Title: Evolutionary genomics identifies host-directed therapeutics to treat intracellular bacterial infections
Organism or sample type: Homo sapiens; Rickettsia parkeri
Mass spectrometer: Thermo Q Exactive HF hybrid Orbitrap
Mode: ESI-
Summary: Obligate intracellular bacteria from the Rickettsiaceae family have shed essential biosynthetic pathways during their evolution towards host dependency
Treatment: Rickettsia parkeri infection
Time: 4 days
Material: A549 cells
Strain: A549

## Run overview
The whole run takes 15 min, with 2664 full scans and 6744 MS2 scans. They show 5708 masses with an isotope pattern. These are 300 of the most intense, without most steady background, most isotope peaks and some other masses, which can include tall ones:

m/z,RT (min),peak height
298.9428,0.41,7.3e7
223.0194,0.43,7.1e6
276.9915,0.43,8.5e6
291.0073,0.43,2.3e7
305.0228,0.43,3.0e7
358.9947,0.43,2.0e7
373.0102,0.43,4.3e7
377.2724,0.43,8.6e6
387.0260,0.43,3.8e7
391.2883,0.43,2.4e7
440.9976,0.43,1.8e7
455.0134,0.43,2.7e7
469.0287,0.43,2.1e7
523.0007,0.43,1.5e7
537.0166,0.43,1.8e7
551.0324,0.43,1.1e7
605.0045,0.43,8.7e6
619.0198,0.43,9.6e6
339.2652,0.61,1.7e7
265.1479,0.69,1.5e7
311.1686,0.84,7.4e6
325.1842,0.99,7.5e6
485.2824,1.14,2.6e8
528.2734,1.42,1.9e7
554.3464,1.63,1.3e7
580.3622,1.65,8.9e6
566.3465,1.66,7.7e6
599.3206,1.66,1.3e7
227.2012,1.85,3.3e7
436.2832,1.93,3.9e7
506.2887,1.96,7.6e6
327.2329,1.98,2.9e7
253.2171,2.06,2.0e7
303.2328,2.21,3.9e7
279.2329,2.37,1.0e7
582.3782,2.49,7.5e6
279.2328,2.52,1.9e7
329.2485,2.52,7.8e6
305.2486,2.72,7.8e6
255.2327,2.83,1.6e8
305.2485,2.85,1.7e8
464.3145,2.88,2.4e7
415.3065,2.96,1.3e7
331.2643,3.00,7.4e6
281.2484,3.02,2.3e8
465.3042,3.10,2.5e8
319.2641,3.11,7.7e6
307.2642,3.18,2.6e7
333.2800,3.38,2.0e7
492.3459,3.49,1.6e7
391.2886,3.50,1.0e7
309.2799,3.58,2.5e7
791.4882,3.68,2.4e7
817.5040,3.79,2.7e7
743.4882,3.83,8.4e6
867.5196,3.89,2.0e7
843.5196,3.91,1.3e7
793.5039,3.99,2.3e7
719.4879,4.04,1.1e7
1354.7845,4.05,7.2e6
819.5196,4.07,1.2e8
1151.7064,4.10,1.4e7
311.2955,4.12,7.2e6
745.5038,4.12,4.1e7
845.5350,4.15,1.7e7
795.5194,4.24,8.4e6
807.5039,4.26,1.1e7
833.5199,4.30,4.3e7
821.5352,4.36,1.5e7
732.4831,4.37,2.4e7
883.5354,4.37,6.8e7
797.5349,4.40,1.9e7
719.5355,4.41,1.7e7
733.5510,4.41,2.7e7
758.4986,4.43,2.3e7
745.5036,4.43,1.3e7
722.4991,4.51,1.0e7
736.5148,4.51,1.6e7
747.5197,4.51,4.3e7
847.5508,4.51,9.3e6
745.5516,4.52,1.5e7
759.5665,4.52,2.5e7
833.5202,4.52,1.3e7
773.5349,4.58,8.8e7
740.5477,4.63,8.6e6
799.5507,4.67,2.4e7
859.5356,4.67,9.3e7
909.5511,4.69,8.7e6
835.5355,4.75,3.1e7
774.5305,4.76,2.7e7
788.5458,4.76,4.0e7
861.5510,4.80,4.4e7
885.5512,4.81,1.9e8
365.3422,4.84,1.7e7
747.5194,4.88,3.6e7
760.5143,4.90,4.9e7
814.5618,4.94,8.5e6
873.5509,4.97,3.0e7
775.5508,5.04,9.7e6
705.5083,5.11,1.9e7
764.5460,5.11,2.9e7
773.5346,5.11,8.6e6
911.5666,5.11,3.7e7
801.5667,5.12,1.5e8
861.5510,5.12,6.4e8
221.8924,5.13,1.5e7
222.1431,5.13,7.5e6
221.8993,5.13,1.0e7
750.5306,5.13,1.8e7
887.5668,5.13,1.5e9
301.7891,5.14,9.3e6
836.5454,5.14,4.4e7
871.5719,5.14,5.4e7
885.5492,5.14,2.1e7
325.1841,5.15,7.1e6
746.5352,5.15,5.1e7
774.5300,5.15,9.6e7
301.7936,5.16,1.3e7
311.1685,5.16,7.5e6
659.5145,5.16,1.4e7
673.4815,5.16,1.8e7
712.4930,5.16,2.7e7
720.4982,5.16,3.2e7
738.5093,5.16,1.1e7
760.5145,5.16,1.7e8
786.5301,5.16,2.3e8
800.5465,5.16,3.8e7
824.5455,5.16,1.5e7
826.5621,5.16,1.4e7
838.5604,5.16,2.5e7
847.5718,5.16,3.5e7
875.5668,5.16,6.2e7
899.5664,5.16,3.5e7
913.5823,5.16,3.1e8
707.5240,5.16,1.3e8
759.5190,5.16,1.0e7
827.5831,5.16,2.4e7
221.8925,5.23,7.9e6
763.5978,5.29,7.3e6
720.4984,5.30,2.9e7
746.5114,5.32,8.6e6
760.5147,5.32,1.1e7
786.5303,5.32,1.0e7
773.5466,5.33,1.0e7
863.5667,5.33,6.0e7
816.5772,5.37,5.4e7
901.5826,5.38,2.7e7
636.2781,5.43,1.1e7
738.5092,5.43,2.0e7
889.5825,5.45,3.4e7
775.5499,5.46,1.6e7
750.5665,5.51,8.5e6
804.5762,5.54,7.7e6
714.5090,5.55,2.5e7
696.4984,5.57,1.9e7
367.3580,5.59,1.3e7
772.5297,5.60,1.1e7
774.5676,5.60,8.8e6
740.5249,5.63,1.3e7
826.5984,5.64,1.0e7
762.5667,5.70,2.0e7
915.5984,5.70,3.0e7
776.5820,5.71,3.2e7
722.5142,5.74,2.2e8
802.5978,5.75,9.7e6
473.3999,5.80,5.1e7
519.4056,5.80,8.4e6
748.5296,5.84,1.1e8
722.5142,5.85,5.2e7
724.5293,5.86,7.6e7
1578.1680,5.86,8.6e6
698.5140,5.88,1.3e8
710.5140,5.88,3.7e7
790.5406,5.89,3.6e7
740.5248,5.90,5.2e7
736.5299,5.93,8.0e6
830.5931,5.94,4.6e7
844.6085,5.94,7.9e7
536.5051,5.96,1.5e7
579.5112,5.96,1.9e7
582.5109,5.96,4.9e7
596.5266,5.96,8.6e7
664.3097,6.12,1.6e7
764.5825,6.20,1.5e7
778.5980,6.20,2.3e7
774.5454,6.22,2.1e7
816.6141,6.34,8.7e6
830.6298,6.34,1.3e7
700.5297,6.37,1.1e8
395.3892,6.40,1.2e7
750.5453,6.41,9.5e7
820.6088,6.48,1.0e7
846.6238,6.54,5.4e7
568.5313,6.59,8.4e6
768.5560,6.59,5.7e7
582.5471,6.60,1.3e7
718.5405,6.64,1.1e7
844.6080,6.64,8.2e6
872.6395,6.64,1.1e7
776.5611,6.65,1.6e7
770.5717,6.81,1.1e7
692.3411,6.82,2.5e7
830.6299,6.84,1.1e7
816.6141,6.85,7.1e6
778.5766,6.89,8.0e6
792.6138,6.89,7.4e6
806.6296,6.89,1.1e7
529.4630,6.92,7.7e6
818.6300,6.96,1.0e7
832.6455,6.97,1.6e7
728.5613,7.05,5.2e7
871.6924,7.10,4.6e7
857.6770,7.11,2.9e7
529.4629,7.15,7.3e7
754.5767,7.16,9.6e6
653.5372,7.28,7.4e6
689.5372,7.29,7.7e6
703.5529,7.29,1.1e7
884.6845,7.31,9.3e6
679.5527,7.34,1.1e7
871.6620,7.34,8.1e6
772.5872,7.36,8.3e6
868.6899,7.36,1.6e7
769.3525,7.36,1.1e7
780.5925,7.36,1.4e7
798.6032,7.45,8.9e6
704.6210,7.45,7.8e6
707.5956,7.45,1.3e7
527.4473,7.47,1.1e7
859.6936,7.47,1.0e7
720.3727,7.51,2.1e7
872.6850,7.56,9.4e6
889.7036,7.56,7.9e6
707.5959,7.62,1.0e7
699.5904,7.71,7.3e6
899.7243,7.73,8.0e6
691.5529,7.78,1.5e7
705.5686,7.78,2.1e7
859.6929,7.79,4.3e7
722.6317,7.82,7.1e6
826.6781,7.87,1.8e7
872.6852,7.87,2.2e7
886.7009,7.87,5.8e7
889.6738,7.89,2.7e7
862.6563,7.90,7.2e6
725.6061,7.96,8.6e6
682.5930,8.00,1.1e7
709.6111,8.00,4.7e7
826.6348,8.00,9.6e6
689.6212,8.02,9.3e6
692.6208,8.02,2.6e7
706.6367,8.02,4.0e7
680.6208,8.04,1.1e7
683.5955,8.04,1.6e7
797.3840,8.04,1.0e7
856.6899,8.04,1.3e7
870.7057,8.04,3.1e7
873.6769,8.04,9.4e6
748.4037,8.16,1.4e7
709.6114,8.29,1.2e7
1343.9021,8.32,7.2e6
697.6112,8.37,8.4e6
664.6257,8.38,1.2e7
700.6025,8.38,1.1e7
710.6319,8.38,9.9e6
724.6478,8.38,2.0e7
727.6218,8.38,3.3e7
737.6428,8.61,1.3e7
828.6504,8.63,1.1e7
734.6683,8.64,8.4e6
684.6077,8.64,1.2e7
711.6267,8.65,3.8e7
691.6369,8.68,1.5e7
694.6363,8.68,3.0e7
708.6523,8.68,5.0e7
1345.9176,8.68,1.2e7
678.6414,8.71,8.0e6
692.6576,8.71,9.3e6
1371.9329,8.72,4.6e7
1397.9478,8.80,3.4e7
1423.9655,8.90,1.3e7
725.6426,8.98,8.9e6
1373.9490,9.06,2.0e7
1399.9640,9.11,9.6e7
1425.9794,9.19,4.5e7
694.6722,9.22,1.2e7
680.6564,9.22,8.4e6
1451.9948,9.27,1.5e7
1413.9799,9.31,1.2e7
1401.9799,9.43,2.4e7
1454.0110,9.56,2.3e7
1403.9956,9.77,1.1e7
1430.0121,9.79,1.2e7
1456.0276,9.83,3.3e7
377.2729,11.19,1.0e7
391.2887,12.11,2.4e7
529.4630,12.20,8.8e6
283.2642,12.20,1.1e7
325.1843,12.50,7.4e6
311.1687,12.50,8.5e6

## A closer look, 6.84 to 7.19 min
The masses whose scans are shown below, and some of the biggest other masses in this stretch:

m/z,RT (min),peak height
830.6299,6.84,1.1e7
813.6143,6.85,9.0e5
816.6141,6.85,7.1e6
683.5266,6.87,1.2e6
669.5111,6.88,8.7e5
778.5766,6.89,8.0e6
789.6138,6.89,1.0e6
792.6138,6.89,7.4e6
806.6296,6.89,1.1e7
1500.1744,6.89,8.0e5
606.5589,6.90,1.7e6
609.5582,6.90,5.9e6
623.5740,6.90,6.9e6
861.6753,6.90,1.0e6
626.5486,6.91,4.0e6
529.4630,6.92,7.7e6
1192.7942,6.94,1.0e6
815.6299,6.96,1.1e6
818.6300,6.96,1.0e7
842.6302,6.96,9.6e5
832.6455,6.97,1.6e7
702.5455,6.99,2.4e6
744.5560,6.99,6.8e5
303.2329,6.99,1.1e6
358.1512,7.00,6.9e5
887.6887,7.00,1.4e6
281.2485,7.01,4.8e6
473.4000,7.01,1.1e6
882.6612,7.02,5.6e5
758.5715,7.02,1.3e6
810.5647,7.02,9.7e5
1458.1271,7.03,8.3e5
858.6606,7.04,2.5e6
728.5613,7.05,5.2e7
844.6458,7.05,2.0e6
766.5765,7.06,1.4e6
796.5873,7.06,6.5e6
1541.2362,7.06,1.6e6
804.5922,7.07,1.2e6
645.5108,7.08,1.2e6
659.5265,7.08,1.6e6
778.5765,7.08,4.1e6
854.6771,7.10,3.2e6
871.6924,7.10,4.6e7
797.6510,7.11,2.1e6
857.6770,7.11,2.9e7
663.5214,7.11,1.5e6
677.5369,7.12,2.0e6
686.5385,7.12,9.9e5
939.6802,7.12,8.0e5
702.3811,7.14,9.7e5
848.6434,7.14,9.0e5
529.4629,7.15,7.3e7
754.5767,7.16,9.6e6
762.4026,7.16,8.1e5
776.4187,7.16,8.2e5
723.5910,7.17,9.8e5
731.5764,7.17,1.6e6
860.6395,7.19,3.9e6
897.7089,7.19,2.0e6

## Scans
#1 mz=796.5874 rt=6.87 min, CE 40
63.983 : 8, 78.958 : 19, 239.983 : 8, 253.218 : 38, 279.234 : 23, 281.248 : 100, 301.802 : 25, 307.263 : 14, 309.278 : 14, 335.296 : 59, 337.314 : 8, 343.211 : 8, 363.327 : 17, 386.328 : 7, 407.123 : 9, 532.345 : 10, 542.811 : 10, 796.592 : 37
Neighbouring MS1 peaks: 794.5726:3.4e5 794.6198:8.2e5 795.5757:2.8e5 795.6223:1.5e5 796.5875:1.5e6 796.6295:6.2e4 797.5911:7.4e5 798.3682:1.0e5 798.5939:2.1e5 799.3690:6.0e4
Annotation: Fragments: 363.327 C24H43O2-, 335.296 C22H39O2-, 307.263 C20H35O2-, 281.248 C18H33O2-, 253.218 C16H29O2-, 78.958 O3P-. Ion C45H83NO8P-, likely [M-H]- of C45H84NO8P; structure open. Class: Glycerophospholipids.

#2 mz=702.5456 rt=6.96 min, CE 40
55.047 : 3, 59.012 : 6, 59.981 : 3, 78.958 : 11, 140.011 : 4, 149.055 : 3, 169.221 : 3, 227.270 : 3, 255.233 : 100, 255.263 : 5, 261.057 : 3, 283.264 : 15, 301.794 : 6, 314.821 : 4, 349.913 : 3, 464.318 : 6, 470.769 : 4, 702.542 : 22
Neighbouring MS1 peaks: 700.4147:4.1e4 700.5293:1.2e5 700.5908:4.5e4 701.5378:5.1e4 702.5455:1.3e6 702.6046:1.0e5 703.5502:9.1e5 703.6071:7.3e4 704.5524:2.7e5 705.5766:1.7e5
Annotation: Tentatively the lipid PE O-34:1 (C39H78NO7P, [M-H]-). A better scan would help confirm this.

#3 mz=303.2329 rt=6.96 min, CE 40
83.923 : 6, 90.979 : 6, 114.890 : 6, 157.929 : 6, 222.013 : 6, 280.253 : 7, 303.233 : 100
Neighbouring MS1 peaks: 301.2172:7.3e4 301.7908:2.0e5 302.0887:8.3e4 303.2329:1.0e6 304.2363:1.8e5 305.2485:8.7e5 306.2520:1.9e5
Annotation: Tentative composition C20H31O2-. A better scan would help confirm this.

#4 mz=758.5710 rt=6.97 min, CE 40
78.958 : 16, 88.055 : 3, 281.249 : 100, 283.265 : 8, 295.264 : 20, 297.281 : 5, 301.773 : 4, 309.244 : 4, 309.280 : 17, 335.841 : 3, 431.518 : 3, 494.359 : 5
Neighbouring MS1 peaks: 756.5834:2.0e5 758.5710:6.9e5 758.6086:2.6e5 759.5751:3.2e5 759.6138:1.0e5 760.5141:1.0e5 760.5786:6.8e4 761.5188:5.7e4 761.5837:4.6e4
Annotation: Fragment formulas: 309.280 C20H37O2-, 295.264 C19H35O2-, 283.265 C18H35O2-, 281.249 C18H33O2-. Ion C42H81NO8P-, likely [M-H]- of C42H82NO8P; structure open.

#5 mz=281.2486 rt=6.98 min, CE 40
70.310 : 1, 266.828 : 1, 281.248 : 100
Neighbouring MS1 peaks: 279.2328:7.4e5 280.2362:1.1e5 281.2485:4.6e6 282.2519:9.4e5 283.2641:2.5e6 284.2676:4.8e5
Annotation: Tentative composition C18H33O2-. A better scan would help confirm this.

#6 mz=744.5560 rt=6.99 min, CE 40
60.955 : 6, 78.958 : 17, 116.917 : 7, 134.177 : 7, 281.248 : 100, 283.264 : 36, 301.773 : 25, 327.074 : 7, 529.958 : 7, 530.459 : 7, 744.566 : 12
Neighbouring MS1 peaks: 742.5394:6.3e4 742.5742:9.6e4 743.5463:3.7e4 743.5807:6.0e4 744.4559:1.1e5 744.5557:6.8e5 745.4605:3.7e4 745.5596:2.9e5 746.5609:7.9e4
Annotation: Assigned ions: 283.264 C18H35O2-, 281.248 C18H33O2-, 78.958 O3P-. Ion C41H79NO8P-, likely [M-H]- of C41H80NO8P; structure open.

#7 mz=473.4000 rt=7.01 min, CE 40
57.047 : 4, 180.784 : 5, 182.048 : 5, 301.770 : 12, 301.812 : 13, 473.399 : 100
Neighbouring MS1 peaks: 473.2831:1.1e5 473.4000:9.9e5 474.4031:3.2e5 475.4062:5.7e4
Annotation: Tentative composition C31H53O3-. A better scan would help confirm this.

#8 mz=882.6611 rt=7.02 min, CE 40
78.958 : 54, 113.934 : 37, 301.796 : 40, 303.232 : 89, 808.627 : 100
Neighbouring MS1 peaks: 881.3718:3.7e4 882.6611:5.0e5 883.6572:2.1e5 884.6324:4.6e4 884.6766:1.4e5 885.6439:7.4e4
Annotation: Tentative composition C50H93NO9P-. This ion alone may not settle the call.

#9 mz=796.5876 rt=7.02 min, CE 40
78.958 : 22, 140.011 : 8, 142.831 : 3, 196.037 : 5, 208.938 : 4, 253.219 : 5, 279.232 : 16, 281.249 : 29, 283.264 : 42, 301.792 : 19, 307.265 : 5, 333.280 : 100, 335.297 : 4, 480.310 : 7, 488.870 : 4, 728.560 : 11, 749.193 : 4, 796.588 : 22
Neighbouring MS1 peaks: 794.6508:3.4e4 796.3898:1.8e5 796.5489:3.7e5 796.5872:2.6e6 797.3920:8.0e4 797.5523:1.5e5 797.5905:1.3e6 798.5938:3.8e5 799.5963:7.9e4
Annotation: Assigned product ions: 333.280 C22H37O2-, 283.264 C18H35O2-. [M-H]- of PE 18:0_22:3, C45H84NO8P (rule-based lipid annotation). Chain lengths come from the fragments; sn-positions and double-bond positions are open.

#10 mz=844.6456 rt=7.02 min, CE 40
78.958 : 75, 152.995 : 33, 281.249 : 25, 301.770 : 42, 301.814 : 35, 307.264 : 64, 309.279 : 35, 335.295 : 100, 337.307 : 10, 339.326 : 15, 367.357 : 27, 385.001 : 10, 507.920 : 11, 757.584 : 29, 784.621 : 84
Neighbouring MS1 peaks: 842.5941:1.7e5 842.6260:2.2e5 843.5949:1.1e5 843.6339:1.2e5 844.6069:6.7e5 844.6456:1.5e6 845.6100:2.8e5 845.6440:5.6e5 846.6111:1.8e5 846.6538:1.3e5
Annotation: Fragment formulas: 784.621 C45H87NO7P-, 335.295 C22H39O2-. Tentative composition C47H91NO9P-.

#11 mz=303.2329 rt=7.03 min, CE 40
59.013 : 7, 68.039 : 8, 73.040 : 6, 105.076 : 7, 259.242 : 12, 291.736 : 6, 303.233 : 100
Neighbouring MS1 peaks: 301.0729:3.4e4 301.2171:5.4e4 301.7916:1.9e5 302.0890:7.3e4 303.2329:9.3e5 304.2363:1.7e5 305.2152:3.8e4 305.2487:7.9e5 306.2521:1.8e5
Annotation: Peaks explained: 259.242 C19H31-, 59.013 C2H3O2-. Tentative composition C20H31O2-. May be an in-source fragment.

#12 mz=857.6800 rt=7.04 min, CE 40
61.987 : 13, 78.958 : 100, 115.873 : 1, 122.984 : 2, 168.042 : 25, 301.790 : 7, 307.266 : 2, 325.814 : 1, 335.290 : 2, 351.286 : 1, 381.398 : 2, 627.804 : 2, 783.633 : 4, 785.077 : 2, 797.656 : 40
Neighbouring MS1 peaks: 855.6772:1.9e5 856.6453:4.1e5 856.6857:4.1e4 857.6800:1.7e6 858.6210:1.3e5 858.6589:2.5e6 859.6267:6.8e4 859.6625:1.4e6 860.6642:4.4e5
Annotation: Level 3: SM 42:2;O2 | C47H93N2O6P | [M+HCOO]-.

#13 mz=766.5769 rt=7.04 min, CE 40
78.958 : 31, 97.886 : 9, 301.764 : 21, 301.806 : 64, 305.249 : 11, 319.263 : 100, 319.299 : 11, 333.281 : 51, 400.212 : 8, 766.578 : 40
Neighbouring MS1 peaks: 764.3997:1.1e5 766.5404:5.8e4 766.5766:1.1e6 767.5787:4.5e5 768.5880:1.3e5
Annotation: Tentative composition C44H81NO7P-. A better scan would help confirm this.

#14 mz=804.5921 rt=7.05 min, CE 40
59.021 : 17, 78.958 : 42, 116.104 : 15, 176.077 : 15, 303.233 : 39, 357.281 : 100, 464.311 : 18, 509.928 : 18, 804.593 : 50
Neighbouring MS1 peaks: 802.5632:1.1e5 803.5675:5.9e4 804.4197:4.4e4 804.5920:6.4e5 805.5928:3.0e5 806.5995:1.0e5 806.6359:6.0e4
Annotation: Tentative composition C47H83NO7P-. A better scan would help confirm this.

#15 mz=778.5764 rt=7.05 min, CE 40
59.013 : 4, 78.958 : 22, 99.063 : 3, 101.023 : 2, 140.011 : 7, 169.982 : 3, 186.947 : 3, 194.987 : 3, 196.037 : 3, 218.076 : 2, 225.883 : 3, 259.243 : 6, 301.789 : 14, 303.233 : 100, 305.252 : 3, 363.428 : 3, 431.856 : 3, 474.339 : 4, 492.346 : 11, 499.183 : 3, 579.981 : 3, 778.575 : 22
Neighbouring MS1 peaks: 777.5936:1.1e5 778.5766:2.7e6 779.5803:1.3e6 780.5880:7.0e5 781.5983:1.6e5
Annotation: Likely the lipid PE 40:3 (C45H84NO8P, [M-H-H2O]-). This ion alone may not settle the call.

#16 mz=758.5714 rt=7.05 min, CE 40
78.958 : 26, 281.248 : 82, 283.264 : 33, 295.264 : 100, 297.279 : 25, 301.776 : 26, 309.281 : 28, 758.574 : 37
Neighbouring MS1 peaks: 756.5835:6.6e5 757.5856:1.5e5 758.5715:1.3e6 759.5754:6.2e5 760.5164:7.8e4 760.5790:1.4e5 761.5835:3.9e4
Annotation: Assigned product ions: 295.264 C19H35O2-, 283.264 C18H35O2-, 281.248 C18H33O2-, 78.958 O3P-. Ion C42H81NO8P-, likely [M-H]- of C42H82NO8P; structure open.

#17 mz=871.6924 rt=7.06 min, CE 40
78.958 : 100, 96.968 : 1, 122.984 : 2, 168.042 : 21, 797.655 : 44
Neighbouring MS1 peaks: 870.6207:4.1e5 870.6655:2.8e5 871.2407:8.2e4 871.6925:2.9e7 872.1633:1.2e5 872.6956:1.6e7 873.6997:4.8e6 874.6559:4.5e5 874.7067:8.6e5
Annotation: Elutes with scan 12, and the two masses fit one molecule, C47H93N2O6P, as [M+HCOO]- there and [M+CH3COO]- here. The ion is then C49H96N2O8P-.

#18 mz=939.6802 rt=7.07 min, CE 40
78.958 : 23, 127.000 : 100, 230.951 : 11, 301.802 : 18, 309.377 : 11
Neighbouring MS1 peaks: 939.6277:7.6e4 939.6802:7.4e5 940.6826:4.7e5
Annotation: Tentative composition C50H97N2NaO10P-. This ion alone may not settle the call.

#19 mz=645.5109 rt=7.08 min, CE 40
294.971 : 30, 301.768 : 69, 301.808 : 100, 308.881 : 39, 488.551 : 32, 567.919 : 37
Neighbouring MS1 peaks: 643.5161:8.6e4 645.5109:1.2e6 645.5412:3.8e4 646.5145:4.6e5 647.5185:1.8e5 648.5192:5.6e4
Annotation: Reads as inorganic or metal-containing ion.

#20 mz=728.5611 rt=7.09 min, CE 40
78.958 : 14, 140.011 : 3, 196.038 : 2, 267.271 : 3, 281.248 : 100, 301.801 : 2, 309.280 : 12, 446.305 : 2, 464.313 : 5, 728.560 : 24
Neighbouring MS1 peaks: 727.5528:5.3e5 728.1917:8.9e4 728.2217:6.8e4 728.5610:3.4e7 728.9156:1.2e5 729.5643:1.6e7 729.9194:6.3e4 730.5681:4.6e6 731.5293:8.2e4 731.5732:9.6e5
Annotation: Assigned ions: 309.280 C20H37O2-, 281.248 C18H33O2-. The ion is C41H79NO7P-.

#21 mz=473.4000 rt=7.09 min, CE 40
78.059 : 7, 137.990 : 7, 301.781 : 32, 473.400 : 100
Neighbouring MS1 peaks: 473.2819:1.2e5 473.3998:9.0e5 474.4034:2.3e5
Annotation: Tentative composition C31H53O3-. A better scan would help confirm this.

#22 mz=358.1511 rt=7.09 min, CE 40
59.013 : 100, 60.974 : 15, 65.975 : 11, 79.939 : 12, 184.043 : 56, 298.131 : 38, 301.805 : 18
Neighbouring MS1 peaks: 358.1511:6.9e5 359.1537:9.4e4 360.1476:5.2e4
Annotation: Tentative composition C16H24NO8-.

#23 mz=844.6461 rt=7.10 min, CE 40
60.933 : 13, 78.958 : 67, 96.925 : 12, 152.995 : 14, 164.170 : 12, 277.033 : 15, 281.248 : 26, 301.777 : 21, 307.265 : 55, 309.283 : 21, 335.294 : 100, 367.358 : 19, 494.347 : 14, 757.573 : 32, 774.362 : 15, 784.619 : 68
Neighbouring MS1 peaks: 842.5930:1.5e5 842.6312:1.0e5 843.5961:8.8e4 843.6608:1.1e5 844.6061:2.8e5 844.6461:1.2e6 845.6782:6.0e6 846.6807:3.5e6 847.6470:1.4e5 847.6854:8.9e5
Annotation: Fragment formulas: 757.573 C43H82O8P-, 367.358 C24H47O2-, 281.248 C18H33O2-. Tentative composition C47H91NO9P-.

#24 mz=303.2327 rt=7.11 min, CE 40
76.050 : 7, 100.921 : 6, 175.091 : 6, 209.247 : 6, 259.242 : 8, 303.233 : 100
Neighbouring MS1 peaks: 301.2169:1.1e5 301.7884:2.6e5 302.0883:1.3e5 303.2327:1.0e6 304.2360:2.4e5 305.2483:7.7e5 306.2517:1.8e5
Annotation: Tentative composition C20H31O2-. A better scan would help confirm this.

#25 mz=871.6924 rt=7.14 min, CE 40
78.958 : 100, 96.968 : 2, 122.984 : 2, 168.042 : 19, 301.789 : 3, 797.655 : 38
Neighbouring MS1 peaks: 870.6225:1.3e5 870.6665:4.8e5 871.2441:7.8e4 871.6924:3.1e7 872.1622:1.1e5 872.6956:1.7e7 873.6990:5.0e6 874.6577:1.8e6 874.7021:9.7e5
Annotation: Appears at about the same time as scan 12, and the two masses fit one molecule, C47H93N2O6P, as [M+HCOO]- there and [M+CH3COO]- here. That would make the ion C49H96N2O8P-.

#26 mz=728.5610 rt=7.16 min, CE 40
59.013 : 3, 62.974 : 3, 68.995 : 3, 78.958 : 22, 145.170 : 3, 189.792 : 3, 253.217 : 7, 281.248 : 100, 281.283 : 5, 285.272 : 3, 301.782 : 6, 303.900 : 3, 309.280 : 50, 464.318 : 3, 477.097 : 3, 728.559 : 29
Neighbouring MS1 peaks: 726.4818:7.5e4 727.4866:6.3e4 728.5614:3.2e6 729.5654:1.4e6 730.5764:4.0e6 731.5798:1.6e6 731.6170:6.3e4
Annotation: Fragment formulas: 309.280 C20H37O2-, 281.248 C18H33O2-, 253.217 C16H29O2-. Lipid PE O-36:2 (C41H80NO7P, [M-H]-); chains and positions are not fixed.

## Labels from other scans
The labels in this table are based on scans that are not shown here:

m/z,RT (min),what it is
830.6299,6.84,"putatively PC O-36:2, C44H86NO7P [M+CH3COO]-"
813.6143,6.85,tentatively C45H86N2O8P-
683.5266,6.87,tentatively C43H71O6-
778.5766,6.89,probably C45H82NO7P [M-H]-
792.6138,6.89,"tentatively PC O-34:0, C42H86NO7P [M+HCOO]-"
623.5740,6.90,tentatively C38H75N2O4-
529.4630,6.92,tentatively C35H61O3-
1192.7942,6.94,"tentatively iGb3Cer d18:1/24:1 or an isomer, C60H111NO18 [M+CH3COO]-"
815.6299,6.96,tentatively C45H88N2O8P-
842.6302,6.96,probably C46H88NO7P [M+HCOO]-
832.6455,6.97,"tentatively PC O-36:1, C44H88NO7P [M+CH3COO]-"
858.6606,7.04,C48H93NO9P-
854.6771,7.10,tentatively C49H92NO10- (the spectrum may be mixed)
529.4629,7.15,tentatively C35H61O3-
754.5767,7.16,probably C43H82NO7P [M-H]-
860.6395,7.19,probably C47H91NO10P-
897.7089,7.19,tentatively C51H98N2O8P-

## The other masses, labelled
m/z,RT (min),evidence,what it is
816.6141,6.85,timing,probably [M+HCOO]- of the molecule that gives 830.6299 (putatively PC O-36:2)
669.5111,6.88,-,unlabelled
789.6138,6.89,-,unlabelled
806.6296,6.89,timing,probably [M+CH3COO]- of the molecule that gives 792.6138 (tentatively PC O-34:0)
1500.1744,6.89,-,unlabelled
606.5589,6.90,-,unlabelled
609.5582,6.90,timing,probably [M+HCOO]- of the molecule that gives 623.5740 (tentatively C36H72N2O2)
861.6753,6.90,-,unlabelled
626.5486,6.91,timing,probably [M+NO3]- of the molecule that gives 623.5740 (tentatively C36H72N2O2)
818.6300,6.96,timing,probably [M+HCOO]- of the molecule that gives 832.6455 (tentatively PC O-36:1)
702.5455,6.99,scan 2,"tentatively PE O-34:1, C39H78NO7P [M-H]-"
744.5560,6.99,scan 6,probably C41H80NO8P [M-H]-
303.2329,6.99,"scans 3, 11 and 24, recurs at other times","tentatively C20H31O2- (perhaps background, or a peak's tail)"
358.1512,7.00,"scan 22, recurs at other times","tentatively C16H24NO8- (perhaps background, or a peak's tail)"
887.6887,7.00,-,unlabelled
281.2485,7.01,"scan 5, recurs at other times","tentatively C18H33O2- (perhaps background, or a peak's tail)"
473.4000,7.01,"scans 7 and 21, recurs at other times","tentatively C31H53O3- (perhaps background, or a peak's tail)"
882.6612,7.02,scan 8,tentatively C50H93NO9P-
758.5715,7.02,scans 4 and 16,probably C42H82NO8P [M-H]-
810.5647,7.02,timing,probably [M-H+CH3COONa]- of the molecule that gives 728.5613 (PE O-36:2)
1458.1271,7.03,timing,probably [2M-H]- of the molecule that gives 728.5613 (PE O-36:2)
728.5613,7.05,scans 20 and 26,"PE O-36:2, C41H80NO7P [M-H]-"
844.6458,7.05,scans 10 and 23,tentatively C47H91NO9P-
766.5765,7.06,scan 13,tentatively C44H81NO7P-
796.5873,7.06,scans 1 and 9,"PE 18:0_22:3, C45H84NO8P [M-H]-"
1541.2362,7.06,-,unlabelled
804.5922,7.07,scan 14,tentatively C47H83NO7P-
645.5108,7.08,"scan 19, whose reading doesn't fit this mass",unlabelled
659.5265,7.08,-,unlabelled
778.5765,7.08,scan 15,"likely PE 40:3, C45H84NO8P [M-H-H2O]-"
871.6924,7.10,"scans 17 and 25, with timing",probably [M+CH3COO]- of the molecule that gives 857.6770 (SM 42:2;O2)
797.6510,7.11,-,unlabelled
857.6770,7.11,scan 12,"SM 42:2;O2, C47H93N2O6P [M+HCOO]-"
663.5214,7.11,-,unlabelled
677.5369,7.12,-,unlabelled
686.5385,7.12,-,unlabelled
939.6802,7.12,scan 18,tentatively C50H97N2NaO10P-
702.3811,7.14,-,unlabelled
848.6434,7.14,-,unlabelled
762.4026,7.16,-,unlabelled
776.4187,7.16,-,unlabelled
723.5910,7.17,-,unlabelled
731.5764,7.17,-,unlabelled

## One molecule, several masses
- At 6.84 min, 2 masses probably come from one molecule, putatively PC O-36:2 (C44H86NO7P): 830.6299 [M+CH3COO]- and 816.6141 [M+HCOO]-.
- At 6.89 min, 2 masses probably come from one molecule, tentatively PC O-34:0 (C42H86NO7P): 792.6138 [M+HCOO]- and 806.6296 [M+CH3COO]-.
- At 6.90 min, 3 masses probably come from one molecule, C36H72N2O2: 623.5740 [M+CH3COO]-, 609.5582 [M+HCOO]- and 626.5486 [M+NO3]-.
- At 6.97 min, 2 masses probably come from one molecule, tentatively PC O-36:1 (C44H88NO7P): 832.6455 [M+CH3COO]- and 818.6300 [M+HCOO]-.
- At 7.05 min, 3 masses probably come from one molecule, PE O-36:2 (C41H80NO7P): 728.5613 [M-H]-, 810.5647 [M-H+CH3COONa]- and 1458.1271 [2M-H]-.
- At 7.11 min, 2 masses probably come from one molecule, SM 42:2;O2 (C47H93N2O6P): 857.6770 [M+HCOO]- and 871.6924 [M+CH3COO]-.